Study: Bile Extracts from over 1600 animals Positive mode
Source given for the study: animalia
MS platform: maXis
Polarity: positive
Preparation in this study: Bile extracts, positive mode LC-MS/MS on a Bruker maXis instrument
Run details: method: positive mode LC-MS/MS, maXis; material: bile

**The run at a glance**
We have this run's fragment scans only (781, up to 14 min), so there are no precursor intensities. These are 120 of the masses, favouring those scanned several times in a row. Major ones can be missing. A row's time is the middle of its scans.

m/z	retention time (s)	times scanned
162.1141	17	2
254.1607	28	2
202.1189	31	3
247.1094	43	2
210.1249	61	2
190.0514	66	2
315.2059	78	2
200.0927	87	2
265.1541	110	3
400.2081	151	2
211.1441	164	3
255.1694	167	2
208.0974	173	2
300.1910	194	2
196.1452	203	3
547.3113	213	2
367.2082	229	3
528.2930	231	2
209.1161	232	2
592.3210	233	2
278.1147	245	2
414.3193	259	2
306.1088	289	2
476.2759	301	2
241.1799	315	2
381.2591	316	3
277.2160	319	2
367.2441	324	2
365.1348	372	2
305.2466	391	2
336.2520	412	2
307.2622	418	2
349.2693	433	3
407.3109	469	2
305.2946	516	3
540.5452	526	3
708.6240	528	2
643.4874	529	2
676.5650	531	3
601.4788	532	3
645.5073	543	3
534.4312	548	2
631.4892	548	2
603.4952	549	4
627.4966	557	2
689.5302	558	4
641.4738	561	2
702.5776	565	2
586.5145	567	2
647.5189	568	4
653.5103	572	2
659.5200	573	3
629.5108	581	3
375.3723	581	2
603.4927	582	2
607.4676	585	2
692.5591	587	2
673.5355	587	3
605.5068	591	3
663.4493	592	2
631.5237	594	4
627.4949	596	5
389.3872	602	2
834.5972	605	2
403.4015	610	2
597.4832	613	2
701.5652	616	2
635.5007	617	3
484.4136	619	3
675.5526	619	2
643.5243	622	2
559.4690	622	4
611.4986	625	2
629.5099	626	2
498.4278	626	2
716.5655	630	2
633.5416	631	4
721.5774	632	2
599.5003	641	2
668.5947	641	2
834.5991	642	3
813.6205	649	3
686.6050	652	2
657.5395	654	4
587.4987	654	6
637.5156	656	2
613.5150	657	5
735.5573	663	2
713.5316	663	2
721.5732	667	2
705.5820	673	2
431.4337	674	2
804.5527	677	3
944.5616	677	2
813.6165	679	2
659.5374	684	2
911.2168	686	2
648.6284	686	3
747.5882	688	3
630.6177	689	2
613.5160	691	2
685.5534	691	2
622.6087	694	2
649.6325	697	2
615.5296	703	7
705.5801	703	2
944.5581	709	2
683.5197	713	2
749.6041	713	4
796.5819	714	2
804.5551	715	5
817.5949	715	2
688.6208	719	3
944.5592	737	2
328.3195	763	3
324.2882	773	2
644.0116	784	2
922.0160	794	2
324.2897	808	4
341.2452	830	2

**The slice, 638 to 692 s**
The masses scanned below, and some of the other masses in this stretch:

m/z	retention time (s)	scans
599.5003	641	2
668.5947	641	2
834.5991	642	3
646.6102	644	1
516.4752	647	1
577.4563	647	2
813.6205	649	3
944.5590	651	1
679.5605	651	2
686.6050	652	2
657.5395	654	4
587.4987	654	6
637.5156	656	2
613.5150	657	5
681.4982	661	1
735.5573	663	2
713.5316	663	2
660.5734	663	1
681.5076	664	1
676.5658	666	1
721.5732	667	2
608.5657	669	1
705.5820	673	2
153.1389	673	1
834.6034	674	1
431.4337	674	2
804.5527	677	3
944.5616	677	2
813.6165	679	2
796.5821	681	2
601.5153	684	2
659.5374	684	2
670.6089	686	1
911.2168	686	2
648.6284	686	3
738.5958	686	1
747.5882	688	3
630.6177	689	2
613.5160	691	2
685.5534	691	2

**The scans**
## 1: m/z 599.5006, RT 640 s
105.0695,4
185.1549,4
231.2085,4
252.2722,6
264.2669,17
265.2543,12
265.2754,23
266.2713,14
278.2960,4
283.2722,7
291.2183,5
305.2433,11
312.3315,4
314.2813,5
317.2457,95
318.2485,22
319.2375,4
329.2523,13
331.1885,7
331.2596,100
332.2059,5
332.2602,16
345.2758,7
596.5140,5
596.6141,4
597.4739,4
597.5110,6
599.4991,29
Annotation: C37H68NaO4+; most likely C37H68O4 as [M+Na]+. No structure assigned. A better scan would help confirm this. Estimated probability 0.84.
Possible structures for C37H68O4 [M+Na]+ (probability): 16% 8-[(Z)-octadec-9-enoyl]oxynonadec-9-enoic acid, CCCCCCCCC=CCCCCCCCC(=O)OC(C=CCCCCCCCCC)CCCCCCC(=O)O; 7% methyl (Z,12R)-12-[(Z)-octadec-9-enoyl]oxyoctadec-9-enoate, CCCCCCCCC=CCCCCCCCC(=O)OC(CC=CCCCCCCCC(=O)OC)CCCCCC; 4% 9-[(9Z,12Z)-nonadeca-9,12-dienoyl]oxyoctadecanoic acid, CCCCCCC=CCC=CCCCCCCCC(=O)OC(CCCCCCCCC)CCCCCCCC(=O)O; 73% other
Peak assignments: 599.4991: precursor; 331.1885: C18H28NaO4+; 305.2433: C18H34NaO2+; 265.2543: C18H33O+

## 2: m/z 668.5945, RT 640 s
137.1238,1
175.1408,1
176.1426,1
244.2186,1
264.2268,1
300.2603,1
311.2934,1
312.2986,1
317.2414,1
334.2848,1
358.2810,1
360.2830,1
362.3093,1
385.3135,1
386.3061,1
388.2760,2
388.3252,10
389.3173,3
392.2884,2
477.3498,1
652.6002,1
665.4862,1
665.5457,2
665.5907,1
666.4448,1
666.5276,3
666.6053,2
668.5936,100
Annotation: Composition C42H79NNaO3+; not identified further. This ion alone may not settle the call.

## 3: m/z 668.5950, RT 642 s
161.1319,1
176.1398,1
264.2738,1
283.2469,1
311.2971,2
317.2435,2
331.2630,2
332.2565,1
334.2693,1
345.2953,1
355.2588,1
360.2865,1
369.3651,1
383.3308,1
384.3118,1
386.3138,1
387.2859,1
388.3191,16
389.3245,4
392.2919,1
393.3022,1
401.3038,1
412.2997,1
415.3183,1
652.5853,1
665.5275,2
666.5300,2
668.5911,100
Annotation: [M+Na]+ of Cer 42:3;O2, C42H79NO3. This ion alone may not settle the call. Estimated probability 0.91.
Peak assignments: 668.5911: precursor; 401.3038: C24H42NaO3+; 387.2859: C23H40NaO3+; 383.3308: C25H44NaO+; 355.2588: C22H36NaO2+; 334.2693: C19H37NNaO2+; 317.2435: C19H34NaO2+; 176.1398: C10H19NNa+; 161.1319: C12H17+

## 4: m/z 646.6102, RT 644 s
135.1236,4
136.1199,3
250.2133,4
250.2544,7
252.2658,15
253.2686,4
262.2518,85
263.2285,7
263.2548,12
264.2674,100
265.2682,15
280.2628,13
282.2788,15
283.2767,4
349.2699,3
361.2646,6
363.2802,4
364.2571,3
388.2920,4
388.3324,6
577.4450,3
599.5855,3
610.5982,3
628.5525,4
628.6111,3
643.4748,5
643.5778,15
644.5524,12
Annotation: Elutes with scan 3, and the two masses fit one molecule, C42H79NO3, as [M+Na]+ there and [M+H]+ here. Fragments are those of a ceramide. Mass fits Cer 42:3;O2, C42H79NO3, as [M+H]+.
Peak assignments: 282.2788: C18H36NO+; 280.2628: C18H34NO+; 264.2674: C18H34N+; 262.2518: C18H32N+; 252.2658: C17H34N+; 250.2544: C17H32N+

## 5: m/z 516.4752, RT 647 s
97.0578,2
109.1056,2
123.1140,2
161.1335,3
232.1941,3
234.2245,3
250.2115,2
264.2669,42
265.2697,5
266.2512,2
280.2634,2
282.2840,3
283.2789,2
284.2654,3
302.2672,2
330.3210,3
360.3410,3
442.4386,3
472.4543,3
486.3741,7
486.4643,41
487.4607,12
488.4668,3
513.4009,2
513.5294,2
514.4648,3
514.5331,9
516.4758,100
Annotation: Fragments are those of a ceramide. Mass fits Cer 18:1;O2/16:2, C34H63NO3, as [M+H-H2O]+.
Peak assignments: 516.4758: precursor; 486.4643: C33H60NO+; 472.4543: C32H58NO+; 442.4386: C31H56N+; 280.2634: C18H34NO+; 264.2669: C18H34N+; 161.1335: C12H17+

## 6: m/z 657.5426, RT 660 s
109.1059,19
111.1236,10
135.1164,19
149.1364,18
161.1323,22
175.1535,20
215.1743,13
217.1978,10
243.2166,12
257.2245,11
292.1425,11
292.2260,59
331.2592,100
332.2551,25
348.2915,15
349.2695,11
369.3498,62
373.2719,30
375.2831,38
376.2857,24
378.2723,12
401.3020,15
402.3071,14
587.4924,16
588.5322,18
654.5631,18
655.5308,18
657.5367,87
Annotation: Fragments with one fitting formula: 161.1323 C12H17+. No formula scored well. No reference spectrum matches.

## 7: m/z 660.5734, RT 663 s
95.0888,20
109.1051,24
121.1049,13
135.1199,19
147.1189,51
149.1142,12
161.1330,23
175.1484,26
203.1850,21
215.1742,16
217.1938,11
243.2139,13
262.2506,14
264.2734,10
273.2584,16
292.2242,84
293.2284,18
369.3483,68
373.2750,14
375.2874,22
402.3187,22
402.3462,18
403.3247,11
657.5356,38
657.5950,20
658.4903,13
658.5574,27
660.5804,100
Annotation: Formula only (level 4): ion C45H74NO2+; adduct uncertain.
Peak assignments: 402.3187: C29H40N+; 369.3483: C27H45+; 292.2242: C18H30NO2+; 273.2584: C20H33+; 262.2506: C18H32N+; 217.1938: C16H25+; 175.1484: C13H19+; 161.1330: C12H17+

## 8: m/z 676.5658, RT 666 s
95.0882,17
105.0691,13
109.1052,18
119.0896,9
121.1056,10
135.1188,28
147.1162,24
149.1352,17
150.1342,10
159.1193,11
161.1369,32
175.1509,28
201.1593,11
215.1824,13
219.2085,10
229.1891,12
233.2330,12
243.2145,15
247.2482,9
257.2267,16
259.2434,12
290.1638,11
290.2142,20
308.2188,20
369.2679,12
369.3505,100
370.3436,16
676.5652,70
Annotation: Ion formula probably C45H74NO3+.

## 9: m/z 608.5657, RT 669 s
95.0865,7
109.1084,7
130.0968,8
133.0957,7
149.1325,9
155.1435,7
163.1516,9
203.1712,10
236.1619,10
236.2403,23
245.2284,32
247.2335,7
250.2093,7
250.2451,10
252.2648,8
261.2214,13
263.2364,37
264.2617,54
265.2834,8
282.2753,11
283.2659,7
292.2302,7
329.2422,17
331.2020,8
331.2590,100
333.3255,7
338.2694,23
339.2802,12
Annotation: Fragments with one fitting formula: 149.1325 C11H17+, 133.0957 C5H13N2O2+, 95.0865 C7H11+. No formula scored well. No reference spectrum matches.

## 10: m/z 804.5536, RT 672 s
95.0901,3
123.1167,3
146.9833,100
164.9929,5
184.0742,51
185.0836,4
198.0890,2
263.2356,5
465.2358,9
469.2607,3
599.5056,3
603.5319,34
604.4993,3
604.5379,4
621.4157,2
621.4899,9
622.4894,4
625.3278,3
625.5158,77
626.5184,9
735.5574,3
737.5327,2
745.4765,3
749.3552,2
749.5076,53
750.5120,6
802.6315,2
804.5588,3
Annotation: Ion formula probably C44H80NNaO8P+. Estimated probability 0.68.
Peak assignments: 804.5588: precursor; 146.9833: C4H4O4P+

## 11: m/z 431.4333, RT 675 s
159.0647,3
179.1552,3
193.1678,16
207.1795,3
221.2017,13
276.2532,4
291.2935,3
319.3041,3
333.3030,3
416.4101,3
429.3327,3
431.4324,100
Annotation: Formula candidates: C29H55N2+ 0.42. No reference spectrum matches.

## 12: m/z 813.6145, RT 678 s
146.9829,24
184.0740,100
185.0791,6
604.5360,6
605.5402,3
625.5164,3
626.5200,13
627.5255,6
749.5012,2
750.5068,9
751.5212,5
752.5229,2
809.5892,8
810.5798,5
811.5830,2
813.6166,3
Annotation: Ion formula probably C45H86N2O8P+. This ion alone may not settle the call. Estimated probability 0.70.
Peak assignments: 813.6166: precursor; 146.9829: C4H4O4P+

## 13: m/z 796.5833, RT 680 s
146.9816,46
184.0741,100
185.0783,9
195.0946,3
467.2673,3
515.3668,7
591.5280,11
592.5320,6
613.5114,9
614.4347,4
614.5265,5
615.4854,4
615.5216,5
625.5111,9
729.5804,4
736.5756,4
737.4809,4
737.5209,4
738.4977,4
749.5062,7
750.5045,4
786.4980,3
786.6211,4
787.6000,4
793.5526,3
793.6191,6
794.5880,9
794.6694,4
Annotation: Ion formula probably C45H83NO8P+.
Peak assignments: 625.5111: C34H74O7P+; 592.5320: C37H70NO4+; 515.3668: C25H56O8P+

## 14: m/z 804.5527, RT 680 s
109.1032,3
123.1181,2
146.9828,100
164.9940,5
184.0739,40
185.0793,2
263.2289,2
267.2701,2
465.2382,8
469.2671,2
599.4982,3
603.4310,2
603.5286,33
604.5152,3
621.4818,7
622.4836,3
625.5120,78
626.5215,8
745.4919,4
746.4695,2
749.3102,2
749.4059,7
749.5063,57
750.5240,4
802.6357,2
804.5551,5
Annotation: Ion formula probably C44H80NNaO8P+. Estimated probability 0.68. Likely class: Glycerophospholipids.

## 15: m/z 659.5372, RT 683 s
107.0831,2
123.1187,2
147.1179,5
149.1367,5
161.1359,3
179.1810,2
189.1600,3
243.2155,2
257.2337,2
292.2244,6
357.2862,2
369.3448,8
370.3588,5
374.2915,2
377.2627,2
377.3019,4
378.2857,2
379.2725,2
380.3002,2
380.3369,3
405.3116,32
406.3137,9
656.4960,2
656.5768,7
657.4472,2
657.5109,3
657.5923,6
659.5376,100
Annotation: Formula candidates: C37H75N2O5S+ 0.09. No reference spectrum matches.

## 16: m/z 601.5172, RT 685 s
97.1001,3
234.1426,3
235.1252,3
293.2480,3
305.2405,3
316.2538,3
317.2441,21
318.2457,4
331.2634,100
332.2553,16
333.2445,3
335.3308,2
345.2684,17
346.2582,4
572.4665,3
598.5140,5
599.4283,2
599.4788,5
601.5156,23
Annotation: Ion formula probably C39H69O4+. Estimated probability 0.64.
Possible structures for C39H68O4 [M+H]+ (probability): 10% 9-heptadecanoyloxydocosa-10,13,16,19-tetraenoic acid, CCC=CCC=CCC=CCC=CC(CCCCCCCC(=O)O)OC(=O)CCCCCCCCCCCCCCCC; 90% other
Peak assignments: 601.5156: precursor; 331.2634: C22H35O2+; 317.2441: C21H33O2+

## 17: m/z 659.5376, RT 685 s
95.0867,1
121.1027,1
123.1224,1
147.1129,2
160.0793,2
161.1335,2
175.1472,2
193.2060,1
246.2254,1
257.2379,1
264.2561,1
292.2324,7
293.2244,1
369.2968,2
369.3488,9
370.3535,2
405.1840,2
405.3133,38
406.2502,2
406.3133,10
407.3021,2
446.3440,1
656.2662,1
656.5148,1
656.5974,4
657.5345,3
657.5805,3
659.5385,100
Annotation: Formula candidates: C37H75N2O5S+ 0.12. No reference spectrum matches.

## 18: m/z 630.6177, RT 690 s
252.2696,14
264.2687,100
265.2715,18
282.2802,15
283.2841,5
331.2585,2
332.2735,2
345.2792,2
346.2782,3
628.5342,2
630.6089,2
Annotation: [M+H-H2O]+ of Cer 18:1;O2/24:1, C42H81NO3 (rule-based lipid annotation).
Peak assignments: 282.2802: C18H36NO+; 264.2687: C18H34N+; 252.2696: C17H34N+

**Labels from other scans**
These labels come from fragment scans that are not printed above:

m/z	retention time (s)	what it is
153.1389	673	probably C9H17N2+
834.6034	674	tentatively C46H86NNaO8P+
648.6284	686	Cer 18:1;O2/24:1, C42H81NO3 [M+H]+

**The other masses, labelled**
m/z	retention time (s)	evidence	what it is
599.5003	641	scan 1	probably C37H68O4 [M+Na]+
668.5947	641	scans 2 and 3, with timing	probably [M+Na]+ of the molecule that gives 646.6102 (Cer 42:3;O2)
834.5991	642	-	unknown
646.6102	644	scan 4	Cer 42:3;O2, C42H79NO3 [M+H]+
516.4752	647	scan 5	Cer 18:1;O2/16:2, C34H63NO3 [M+H-H2O]+
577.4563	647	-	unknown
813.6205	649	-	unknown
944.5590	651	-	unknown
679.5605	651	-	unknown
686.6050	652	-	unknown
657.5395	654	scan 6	unknown
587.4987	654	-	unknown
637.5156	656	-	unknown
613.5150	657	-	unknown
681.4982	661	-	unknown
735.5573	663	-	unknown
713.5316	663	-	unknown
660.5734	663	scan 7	C45H74NO2+
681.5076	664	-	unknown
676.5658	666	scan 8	tentatively C45H74NO3+
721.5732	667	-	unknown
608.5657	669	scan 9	unknown
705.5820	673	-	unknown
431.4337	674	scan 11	unknown
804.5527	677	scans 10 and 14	tentatively C44H80NNaO8P+
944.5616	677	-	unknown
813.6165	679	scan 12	tentatively C45H86N2O8P+
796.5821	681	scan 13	tentatively C45H83NO8P+
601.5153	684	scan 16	tentatively C39H69O4+
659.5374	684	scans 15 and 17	unknown
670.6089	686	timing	probably [M+Na]+ of the molecule that gives 648.6284 (Cer 18:1;O2/24:1)
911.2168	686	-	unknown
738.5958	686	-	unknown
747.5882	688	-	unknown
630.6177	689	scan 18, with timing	probably [M+H-H2O]+ of the molecule that gives 648.6284 (Cer 18:1;O2/24:1)
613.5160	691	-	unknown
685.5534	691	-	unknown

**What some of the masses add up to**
- At 644 s, 2 masses probably come from one molecule, Cer 42:3;O2 (C42H79NO3): 646.6102 [M+H]+ and 668.5947 [M+Na]+.
- At 686 s, 3 masses probably come from one molecule, Cer 18:1;O2/24:1 (C42H81NO3): 648.6284 [M+H]+, 670.6089 [M+Na]+ and 630.6177 [M+H-H2O]+.